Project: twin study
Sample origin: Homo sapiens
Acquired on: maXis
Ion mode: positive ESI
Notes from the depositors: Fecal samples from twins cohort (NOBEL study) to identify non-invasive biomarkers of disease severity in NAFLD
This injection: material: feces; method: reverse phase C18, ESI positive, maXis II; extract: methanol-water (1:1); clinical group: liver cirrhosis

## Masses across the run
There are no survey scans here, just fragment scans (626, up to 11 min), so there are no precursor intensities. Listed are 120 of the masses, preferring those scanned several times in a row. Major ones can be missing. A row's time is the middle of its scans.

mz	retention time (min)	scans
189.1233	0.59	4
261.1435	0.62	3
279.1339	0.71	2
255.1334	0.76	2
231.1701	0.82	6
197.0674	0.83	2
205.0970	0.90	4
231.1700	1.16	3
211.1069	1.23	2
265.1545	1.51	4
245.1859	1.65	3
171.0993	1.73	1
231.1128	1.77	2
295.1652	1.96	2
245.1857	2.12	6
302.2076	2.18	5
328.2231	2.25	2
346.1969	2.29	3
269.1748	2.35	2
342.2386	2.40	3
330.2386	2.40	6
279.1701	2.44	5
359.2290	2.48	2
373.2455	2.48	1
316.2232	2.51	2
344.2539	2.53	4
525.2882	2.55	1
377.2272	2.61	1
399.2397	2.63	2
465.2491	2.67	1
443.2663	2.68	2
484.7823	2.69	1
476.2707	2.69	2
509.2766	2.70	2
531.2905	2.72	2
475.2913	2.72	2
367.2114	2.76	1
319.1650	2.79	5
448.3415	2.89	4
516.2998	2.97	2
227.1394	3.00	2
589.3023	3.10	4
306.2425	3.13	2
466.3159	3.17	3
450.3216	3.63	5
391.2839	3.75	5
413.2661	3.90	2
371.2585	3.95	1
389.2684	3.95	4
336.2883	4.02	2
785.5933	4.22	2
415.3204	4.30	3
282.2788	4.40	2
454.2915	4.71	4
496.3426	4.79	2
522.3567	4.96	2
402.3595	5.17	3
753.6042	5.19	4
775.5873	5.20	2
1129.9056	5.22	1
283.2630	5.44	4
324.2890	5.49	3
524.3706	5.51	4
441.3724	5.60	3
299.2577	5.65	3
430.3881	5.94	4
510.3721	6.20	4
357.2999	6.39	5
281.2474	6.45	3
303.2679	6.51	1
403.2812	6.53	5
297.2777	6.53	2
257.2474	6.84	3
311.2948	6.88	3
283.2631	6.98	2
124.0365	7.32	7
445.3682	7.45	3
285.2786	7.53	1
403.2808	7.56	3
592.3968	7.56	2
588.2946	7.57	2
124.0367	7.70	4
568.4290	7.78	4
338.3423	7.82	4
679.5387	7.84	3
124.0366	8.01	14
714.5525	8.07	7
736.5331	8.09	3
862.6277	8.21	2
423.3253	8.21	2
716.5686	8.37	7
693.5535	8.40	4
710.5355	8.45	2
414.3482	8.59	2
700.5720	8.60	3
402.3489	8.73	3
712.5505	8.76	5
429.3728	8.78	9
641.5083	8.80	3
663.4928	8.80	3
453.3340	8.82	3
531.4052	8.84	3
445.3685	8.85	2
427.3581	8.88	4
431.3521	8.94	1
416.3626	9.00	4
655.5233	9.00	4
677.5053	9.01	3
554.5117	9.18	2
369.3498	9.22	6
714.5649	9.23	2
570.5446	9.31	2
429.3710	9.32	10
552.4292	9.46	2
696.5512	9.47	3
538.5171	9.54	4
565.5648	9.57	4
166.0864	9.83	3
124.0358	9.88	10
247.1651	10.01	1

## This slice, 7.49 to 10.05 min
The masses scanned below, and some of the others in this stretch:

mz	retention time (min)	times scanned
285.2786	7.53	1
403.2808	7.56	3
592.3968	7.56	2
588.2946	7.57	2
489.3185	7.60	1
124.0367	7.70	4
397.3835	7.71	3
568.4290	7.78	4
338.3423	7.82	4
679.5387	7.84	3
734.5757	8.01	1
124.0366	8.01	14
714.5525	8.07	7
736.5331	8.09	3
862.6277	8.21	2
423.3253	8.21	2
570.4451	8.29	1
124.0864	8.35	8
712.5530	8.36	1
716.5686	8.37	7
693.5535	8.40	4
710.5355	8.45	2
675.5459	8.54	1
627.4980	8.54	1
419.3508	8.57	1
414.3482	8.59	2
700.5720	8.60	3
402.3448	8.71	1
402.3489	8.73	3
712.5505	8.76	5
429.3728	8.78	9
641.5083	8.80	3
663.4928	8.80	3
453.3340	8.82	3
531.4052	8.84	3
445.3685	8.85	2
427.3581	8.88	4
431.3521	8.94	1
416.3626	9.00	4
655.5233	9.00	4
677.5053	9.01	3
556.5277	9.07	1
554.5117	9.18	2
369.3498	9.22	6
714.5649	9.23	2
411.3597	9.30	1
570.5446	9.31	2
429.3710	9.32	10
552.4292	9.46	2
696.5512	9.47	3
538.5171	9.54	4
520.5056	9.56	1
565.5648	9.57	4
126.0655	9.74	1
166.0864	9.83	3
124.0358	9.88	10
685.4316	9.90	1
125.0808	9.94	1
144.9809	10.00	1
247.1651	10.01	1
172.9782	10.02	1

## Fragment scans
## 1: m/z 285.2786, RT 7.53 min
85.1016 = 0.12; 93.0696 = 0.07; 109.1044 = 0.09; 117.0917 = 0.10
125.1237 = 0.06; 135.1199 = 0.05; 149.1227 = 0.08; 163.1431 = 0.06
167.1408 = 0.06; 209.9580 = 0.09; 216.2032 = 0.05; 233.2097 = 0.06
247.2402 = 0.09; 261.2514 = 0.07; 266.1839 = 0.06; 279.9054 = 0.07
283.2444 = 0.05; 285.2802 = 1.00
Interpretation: Ion C18H37O2+, likely [M+H]+ of C18H36O2; structure open.

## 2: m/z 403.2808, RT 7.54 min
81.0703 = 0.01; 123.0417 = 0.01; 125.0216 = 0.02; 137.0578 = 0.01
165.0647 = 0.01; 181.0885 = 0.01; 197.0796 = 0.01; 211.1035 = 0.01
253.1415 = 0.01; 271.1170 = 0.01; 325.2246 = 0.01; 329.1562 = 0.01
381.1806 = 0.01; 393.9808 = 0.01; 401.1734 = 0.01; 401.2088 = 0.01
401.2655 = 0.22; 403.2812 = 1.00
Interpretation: Tentative composition C23H40NaO4+. This scan alone may not settle the call.

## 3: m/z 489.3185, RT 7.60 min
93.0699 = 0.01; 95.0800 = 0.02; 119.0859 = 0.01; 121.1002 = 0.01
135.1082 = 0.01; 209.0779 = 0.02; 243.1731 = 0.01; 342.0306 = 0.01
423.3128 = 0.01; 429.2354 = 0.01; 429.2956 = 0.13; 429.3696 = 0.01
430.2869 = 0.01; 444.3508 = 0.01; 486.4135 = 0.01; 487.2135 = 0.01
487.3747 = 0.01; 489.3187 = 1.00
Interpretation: Tentative composition C27H46NaO6+. Estimated probability 0.80.
Fragment ions: 93.0699 C7H9+ | 119.0859 C9H11+ | 121.1002 C9H13+ | 209.0779 C9H14NaO4+ | 243.1731 C17H23O+ | 429.2956 C25H42NaO4+ (loss of C2H4O2) | 489.3187 C27H46NaO6+ precursor

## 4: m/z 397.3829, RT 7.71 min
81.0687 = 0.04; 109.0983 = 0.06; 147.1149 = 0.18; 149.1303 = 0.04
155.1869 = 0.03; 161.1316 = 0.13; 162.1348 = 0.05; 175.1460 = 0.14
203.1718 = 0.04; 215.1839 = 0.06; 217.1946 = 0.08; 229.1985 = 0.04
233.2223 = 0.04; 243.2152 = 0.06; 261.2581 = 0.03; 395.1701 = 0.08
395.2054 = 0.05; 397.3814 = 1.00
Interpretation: The ion is C29H49+.

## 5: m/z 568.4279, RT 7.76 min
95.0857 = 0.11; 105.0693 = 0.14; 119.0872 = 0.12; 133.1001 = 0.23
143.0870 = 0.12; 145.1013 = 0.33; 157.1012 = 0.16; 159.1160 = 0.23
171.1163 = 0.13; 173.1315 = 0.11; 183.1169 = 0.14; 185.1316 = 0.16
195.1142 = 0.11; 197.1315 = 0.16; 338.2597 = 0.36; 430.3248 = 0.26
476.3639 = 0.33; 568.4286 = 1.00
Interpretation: Fragments with one fitting formula: 173.1315 C13H17+, 171.1163 C13H15+, 159.1160 C12H15+, 157.1012 C12H13+, 145.1013 C11H13+, 133.1001 C10H13+, 105.0693 C8H9+, 95.0857 C7H11+.

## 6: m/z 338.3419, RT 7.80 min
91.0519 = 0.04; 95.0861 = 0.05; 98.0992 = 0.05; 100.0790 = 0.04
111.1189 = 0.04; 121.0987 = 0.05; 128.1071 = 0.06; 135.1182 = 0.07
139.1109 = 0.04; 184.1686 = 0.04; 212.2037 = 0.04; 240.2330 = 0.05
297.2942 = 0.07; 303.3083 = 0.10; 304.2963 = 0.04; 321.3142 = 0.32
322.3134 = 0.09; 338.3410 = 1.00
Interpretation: A weak lead: FA 22:1 amide, C22H43NO, [M+H]+.

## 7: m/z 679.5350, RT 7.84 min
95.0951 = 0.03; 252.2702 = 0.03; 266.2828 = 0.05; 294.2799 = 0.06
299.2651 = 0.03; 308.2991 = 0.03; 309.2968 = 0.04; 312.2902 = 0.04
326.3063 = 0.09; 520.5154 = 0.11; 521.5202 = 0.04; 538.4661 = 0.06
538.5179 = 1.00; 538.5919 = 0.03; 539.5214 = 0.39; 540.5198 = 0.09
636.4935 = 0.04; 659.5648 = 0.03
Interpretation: A weak lead: PE-Cer 34:0;O3, C36H75N2O7P, [M+H]+. Estimated probability 0.60.
Fragment ions: 266.2828 C18H36N+ | 294.2799 C19H36NO+ | 312.2902 C19H38NO2+ | 326.3063 C20H40NO2+ | 538.5179 C34H68NO3+ | 636.4935 C34H71NO7P+ (loss of C2H5N)

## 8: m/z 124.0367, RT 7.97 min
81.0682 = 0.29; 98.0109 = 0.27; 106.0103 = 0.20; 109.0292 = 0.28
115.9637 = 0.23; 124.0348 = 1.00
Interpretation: Tentative composition C4H7NNaO2+. This scan alone may not settle the call.

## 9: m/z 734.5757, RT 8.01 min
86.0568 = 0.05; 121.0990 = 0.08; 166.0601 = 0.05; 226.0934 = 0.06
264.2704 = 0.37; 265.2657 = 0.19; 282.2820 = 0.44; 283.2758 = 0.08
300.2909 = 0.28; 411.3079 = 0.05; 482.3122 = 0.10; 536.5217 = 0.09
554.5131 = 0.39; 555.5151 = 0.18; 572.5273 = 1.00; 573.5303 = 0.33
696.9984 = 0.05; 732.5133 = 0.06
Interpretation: Tentative composition C40H80NO10+. This scan alone may not settle the call.

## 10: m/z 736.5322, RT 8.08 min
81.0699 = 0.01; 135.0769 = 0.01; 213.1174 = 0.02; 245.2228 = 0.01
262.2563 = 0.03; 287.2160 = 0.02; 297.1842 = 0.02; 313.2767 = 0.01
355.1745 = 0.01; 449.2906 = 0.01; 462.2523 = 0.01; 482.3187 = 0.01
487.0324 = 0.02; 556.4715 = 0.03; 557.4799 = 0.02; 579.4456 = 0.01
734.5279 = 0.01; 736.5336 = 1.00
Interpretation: Tentative composition C40H75NNaO9+. Estimated probability 0.56.
Fragment ions: 81.0699 C6H9+ | 135.0769 C7H12NaO+ | 297.1842 C20H25O2+ | 313.2767 C22H35N+• | 355.1745 C18H27O7+ | 556.4715 C34H63NNaO3+ | 557.4799 C33H65O6+ | 579.4456 C31H63O9+ | 736.5336 C40H75NNaO9+ precursor

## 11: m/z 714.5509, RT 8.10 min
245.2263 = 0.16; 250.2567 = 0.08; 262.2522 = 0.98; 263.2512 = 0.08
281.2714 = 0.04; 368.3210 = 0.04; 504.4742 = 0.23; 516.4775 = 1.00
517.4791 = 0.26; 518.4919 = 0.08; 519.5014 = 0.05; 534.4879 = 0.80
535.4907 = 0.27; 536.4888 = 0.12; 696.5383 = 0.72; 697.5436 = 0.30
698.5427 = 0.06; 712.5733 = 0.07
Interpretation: A weak lead: HexCer 34:2;O3, C40H75NO9, [M+H]+. Estimated probability 0.60.
Fragment ions: 245.2263 C18H29+ | 262.2522 C18H32N+ | 504.4742 C33H62NO2+ | 516.4775 C34H62NO2+ | 518.4919 C34H64NO2+ | 534.4879 C34H64NO3+ | 696.5383 C40H74NO8+ (loss of H2O)

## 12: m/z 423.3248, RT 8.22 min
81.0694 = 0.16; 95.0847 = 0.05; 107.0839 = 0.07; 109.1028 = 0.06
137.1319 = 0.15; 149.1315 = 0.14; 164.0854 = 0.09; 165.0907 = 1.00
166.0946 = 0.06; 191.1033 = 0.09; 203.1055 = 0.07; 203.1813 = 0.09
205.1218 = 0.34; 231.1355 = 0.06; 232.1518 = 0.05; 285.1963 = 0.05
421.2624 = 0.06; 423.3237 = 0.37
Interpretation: The ion is C29H43O2+. This scan alone may not settle the call. Estimated probability 0.96.
Fragment ions: 81.0694 C6H9+ | 95.0847 C7H11+ | 137.1319 C10H17+ | 149.1315 C11H17+ | 165.0907 C10H13O2+ | 203.1055 C13H15O2+ | 205.1218 C13H17O2+ | 423.3237 C29H43O2+ precursor

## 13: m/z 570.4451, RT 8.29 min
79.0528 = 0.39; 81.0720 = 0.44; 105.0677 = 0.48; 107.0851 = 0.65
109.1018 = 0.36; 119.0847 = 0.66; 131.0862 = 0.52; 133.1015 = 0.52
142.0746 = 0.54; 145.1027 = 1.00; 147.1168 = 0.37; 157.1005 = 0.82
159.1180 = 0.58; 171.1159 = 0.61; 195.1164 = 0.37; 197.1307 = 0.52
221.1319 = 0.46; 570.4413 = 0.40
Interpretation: Fragments with one fitting formula: 171.1159 C13H15+, 157.1005 C12H13+, 147.1168 C11H15+, 133.1015 C10H13+, 131.0862 C10H11+, 119.0847 C9H11+, 109.1018 C8H13+, 107.0851 C8H11+.

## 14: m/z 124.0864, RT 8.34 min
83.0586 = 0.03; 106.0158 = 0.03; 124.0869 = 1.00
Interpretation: Tentative composition C6H10N3+. This scan alone may not settle the call.

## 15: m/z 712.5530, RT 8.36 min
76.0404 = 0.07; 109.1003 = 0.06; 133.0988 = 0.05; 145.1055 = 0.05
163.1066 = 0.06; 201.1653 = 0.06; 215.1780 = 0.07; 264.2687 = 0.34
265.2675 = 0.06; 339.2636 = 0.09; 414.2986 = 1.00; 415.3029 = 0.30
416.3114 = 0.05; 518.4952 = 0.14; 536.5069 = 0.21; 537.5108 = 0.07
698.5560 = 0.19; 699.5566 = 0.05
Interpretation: Tentative composition C44H74NO6+. Estimated probability 0.52.
Fragment ions: 109.1003 C8H13+ | 215.1780 C16H23+ | 264.2687 C18H34N+ | 414.2986 C26H40NO3+ | 518.4952 C34H64NO2+

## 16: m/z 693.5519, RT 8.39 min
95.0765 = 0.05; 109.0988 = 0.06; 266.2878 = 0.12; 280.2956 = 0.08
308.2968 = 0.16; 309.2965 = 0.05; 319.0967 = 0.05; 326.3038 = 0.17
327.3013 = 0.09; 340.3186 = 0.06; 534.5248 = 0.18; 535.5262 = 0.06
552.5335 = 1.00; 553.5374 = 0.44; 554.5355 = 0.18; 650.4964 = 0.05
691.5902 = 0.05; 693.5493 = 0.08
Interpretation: Likely the lipid PE-Cer 35:0;O3 (C37H77N2O7P, [M+H]+). Estimated probability 0.87.
Fragment ions: 326.3038 C20H40NO2+ | 327.3013 C19H39N2O2+ | 340.3186 C21H42NO2+ | 534.5248 C35H68NO2+ | 552.5335 C35H70NO3+ | 693.5493 C37H78N2O7P+ precursor

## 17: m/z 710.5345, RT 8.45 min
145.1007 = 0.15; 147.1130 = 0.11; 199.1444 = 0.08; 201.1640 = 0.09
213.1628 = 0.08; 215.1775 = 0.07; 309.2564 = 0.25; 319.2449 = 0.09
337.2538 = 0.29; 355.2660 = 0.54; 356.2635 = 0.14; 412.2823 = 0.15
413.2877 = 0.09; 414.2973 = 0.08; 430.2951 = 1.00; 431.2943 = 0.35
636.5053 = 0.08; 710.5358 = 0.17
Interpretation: Ion C44H72NO6+, likely [M+H]+ of C44H71NO6; structure open. Estimated probability 0.93. Likely class: Steroids and steroid derivatives.
Fragment ions: 145.1007 C11H13+ | 201.1640 C15H21+ | 213.1628 C16H21+ | 215.1775 C16H23+ | 309.2564 C23H33+ | 337.2538 C24H33O+ | 412.2823 C26H38NO3+ | 413.2877 C23H41O6+ | 414.2973 C26H40NO3+ | 430.2951 C26H40NO4+ | 710.5358 C44H72NO6+ precursor
Chance of each structure for C44H71NO6 [M+H]+: CCCCCC=CCC=CCCCCCCCC(=O)OC1CCC2(C)C(CCC3C2CC(=O)C2(C)C(C(C)CCC(=O)NCC(=O)O)CCC32)C1 (in silico) 17% | none of these 83%

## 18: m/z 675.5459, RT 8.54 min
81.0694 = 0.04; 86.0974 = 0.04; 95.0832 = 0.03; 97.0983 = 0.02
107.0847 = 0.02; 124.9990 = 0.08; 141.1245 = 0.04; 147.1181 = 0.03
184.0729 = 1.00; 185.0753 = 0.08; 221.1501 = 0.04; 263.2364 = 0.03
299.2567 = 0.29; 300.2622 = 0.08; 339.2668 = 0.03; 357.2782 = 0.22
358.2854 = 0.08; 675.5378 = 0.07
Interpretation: Fragments are those of a sphingomyelin. Mass fits SM 32:1;O2, C37H75N2O6P, as [M+H]+.
Fragment ions: 124.9990 C2H6O4P+ | 184.0729 C5H15NO4P+ | 299.2567 C18H35O3+ | 357.2782 C24H37O2+ | 675.5378 C37H76N2O6P+ precursor

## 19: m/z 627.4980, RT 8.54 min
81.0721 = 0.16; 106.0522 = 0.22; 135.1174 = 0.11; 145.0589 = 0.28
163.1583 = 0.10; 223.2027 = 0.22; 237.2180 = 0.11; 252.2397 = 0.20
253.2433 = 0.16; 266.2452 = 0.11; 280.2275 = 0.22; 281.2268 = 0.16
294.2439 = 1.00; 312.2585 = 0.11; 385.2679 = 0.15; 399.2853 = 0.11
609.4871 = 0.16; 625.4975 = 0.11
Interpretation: [M+H]+ of C35H66N2O7; a weak lead is NAGlySer 14:0/16:0, CCCCCCCCCCCCCC(=O)OC(CCCCCCCC)CCCCCCC(=O)NCC(=O)NC(CO)C(=O)O or something close to it. This scan alone may not settle the call. Estimated probability 0.57.
Fragment ions: 106.0522 C6H6N2+• | 135.1174 C10H15+ | 280.2275 C17H30NO2+ | 281.2268 C21H29+ | 294.2439 C18H32NO2+ | 385.2679 C20H37N2O5+ | 399.2853 C21H39N2O5+
Chance of each structure for C35H66N2O7 [M+H]+: NAGlySer 14:0/16:0, CCCCCCCCCCCCCC(=O)OC(CCCCCCCC)CCCCCCC(=O)NCC(=O)NC(CO)C(=O)O 24% | CCCCCCCCCCCCCCCCCCCC(=O)OC(CCC)CCCCCC(=O)NCC(=O)NC(CO)C(=O)O 3% | none of these 73%

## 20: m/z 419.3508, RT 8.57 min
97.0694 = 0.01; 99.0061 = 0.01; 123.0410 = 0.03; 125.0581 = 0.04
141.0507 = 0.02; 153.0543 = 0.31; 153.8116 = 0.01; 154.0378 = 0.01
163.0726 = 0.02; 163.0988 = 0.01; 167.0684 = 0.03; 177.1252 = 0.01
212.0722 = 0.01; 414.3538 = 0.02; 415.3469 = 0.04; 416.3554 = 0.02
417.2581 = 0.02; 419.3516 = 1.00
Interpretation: Ion C27H47O3+, likely [M+H]+ of C27H46O3; structure open. Estimated probability 0.72. Likely class: Prenol lipids.
Fragment ions: 153.0543 C8H9O3+ | 419.3516 C27H47O3+ precursor

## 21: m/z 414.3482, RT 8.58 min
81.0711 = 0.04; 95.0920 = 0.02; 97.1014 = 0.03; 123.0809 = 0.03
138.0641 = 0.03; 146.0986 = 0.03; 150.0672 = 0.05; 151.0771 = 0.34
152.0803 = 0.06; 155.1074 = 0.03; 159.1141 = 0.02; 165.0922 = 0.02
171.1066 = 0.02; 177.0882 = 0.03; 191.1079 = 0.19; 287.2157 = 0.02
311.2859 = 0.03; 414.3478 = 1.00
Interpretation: Fragments with one fitting formula: 123.0809 C8H11O+, 97.1014 C7H13+.

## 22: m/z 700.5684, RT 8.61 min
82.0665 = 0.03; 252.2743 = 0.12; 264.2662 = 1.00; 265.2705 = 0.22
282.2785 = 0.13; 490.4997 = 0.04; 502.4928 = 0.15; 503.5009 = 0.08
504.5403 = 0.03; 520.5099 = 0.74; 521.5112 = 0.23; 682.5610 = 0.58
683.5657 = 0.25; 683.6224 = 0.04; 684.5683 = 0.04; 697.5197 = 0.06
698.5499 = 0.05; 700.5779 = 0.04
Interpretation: HexCer 18:1;O2/16:0, C40H77NO8, [M+H]+; hexosylceramide by its class-specific fragments.
Fragment ions: 264.2662 C18H34N+ | 282.2785 C18H36NO+ | 520.5099 C34H66NO2+ | 682.5610 C40H76NO7+ (loss of H2O) | 700.5779 C40H78NO8+ precursor

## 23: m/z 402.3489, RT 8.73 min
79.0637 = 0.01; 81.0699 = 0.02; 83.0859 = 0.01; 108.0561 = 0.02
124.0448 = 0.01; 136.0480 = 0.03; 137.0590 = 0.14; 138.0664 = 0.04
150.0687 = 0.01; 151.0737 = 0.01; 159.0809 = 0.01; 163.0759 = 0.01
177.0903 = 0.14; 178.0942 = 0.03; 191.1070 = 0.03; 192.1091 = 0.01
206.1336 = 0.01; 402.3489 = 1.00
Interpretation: Tentative formulas, best first: C23H49NO2P+, score 0.09. Fragments with one fitting formula: 81.0699 C6H9+.

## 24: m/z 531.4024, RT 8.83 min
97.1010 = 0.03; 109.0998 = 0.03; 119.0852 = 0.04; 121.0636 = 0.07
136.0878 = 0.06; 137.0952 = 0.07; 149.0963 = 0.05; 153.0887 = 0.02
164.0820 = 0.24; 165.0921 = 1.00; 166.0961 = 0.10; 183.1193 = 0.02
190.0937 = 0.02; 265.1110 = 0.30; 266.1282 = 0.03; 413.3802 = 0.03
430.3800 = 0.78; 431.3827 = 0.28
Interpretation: [M+H]+ of C33H54O5; probably vitamin e succinate, Cc1c(C)c2c(c(C)c1OC(=O)CCC(=O)O)CCC(C)(CCCC(C)CCCC(C)CCCC(C)C)O2 or a near isomer.

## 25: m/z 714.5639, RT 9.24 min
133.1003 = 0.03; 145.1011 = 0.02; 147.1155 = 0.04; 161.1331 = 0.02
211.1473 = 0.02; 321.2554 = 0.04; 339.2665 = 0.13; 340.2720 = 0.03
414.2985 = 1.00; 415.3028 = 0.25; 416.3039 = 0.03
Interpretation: Ion C44H76NO6+, likely [M+H]+ of C44H75NO6; structure open. Estimated probability 0.90. Likely class: Steroids and steroid derivatives.
Fragment ions: 321.2554 C24H33+ | 339.2665 C24H35O+ | 414.2985 C26H40NO3+
Chance of each structure for C44H75NO6 [M+H]+: CCCCCCCCC=CCCCCCCCC(=O)OC1CCC2(C)C(CCC3C2CC(O)C2(C)C(C(C)CCC(=O)NCC(=O)O)CCC32)C1 (in silico) 14% | none of these 86%

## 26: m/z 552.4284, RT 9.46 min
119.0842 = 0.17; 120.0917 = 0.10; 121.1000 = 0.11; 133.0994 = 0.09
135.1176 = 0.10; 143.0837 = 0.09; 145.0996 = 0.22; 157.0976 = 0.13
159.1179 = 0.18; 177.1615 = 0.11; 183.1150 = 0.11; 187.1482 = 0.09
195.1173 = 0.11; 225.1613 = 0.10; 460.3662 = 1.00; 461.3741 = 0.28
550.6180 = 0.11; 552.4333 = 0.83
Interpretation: Not annotated.

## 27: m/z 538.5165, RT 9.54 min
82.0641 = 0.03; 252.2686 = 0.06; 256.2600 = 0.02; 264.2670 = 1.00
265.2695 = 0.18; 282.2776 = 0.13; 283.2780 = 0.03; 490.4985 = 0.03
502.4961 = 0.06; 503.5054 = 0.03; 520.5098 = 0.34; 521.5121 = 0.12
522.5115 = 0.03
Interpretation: ceramide; Cer 18:1;O2/16:0; C34H67NO3; [M+H]+.
Fragment ions: 252.2686 C17H34N+ | 264.2670 C18H34N+ | 282.2776 C18H36NO+ | 502.4961 C34H64NO+ (loss of 2 H2O) | 520.5098 C34H66NO2+ (loss of H2O)

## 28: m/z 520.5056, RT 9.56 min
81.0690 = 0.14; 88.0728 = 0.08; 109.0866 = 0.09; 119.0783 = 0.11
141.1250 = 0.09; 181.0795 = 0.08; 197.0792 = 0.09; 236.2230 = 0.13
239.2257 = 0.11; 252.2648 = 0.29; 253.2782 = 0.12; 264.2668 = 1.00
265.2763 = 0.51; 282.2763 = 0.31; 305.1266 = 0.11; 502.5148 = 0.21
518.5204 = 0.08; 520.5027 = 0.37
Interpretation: Comes out with scan 27, and the two masses fit one molecule, C34H67NO3, as [M+H]+ there and [M+H-H2O]+ here. That would make the ion C34H66NO2+.
Fragment ions: 81.0690 C6H9+ | 264.2668 C18H34N+ | 520.5027 C34H66NO2+ precursor

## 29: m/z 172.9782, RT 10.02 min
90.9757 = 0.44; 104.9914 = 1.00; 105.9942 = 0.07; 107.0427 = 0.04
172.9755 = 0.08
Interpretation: Probably not a sample metabolite as such: salt cluster ion, C3H4O4Na3+. Estimated probability 0.97.

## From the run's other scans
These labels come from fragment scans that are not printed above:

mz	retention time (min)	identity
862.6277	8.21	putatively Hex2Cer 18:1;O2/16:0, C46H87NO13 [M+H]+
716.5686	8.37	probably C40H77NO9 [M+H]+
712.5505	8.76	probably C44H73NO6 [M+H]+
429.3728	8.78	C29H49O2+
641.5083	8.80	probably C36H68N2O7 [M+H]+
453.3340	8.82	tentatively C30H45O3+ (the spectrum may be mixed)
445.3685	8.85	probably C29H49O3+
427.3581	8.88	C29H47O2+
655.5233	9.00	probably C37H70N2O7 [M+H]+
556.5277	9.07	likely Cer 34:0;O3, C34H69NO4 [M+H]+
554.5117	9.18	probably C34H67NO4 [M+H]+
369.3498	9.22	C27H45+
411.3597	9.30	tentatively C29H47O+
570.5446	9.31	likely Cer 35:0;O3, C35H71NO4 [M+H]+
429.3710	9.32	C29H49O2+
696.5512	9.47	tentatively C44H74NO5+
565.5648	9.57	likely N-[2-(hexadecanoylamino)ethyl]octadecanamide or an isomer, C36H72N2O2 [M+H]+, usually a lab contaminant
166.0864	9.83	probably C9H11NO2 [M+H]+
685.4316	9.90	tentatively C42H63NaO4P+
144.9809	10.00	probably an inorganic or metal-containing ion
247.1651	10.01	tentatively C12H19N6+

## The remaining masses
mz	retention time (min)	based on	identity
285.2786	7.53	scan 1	probably C18H36O2 [M+H]+
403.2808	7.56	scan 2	tentatively C23H40NaO4+
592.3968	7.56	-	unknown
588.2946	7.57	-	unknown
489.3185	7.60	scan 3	tentatively C27H46NaO6+
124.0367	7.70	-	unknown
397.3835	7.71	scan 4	probably C29H49+
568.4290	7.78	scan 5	unknown
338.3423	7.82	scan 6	tentatively FA 22:1 amide, C22H43NO [M+H]+, usually a lab contaminant
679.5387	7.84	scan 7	tentatively PE-Cer 34:0;O3, C36H75N2O7P [M+H]+
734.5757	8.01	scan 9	tentatively C40H80NO10+
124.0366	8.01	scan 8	tentatively C4H7NNaO2+
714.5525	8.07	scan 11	tentatively HexCer 34:2;O3, C40H75NO9 [M+H]+
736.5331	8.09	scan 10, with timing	probably [M+Na]+ of the molecule that gives 714.5525 (tentatively HexCer 34:2;O3)
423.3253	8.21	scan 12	probably C29H43O2+
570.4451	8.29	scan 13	unknown
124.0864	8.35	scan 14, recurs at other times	tentatively C6H10N3+ (perhaps background, or a peak's tail)
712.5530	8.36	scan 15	tentatively C44H74NO6+
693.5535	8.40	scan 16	likely PE-Cer 35:0;O3, C37H77N2O7P [M+H]+
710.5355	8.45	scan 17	probably C44H71NO6 [M+H]+
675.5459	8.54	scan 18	SM 32:1;O2, C37H75N2O6P [M+H]+
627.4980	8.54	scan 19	tentatively NAGlySer 14:0/16:0 or an isomer, C35H66N2O7 [M+H]+
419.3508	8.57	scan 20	probably C27H46O3 [M+H]+
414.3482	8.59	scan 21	unknown
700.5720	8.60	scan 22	HexCer 18:1;O2/16:0, C40H77NO8 [M+H]+
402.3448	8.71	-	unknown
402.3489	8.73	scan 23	unknown
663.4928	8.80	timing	probably [M+Na]+ of the molecule that gives 641.5083 (C36H68N2O7)
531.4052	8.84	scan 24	likely vitamin e succinate or an isomer, C33H54O5 [M+H]+
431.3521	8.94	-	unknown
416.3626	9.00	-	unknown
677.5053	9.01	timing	probably [M+Na]+ of the molecule that gives 655.5233 (C37H70N2O7)
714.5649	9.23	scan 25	probably C44H75NO6 [M+H]+
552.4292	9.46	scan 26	unknown
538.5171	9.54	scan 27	Cer 18:1;O2/16:0, C34H67NO3 [M+H]+
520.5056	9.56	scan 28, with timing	probably [M+H-H2O]+ of the molecule that gives 538.5171 (Cer 18:1;O2/16:0)
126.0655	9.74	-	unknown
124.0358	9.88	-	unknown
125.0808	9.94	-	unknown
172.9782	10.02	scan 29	probably a salt cluster ion

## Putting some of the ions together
- At 8.07 min, 2 masses probably come from one molecule, tentatively HexCer 34:2;O3 (C40H75NO9): 714.5525 [M+H]+ and 736.5331 [M+Na]+.
- At 8.80 min, 2 masses probably come from one molecule, C36H68N2O7: 641.5083 [M+H]+ and 663.4928 [M+Na]+.
- At 9.00 min, 2 masses probably come from one molecule, C37H70N2O7: 655.5233 [M+H]+ and 677.5053 [M+Na]+.
- At 9.54 min, 2 masses probably come from one molecule, Cer 18:1;O2/16:0 (C34H67NO3): 538.5171 [M+H]+ and 520.5056 [M+H-H2O]+.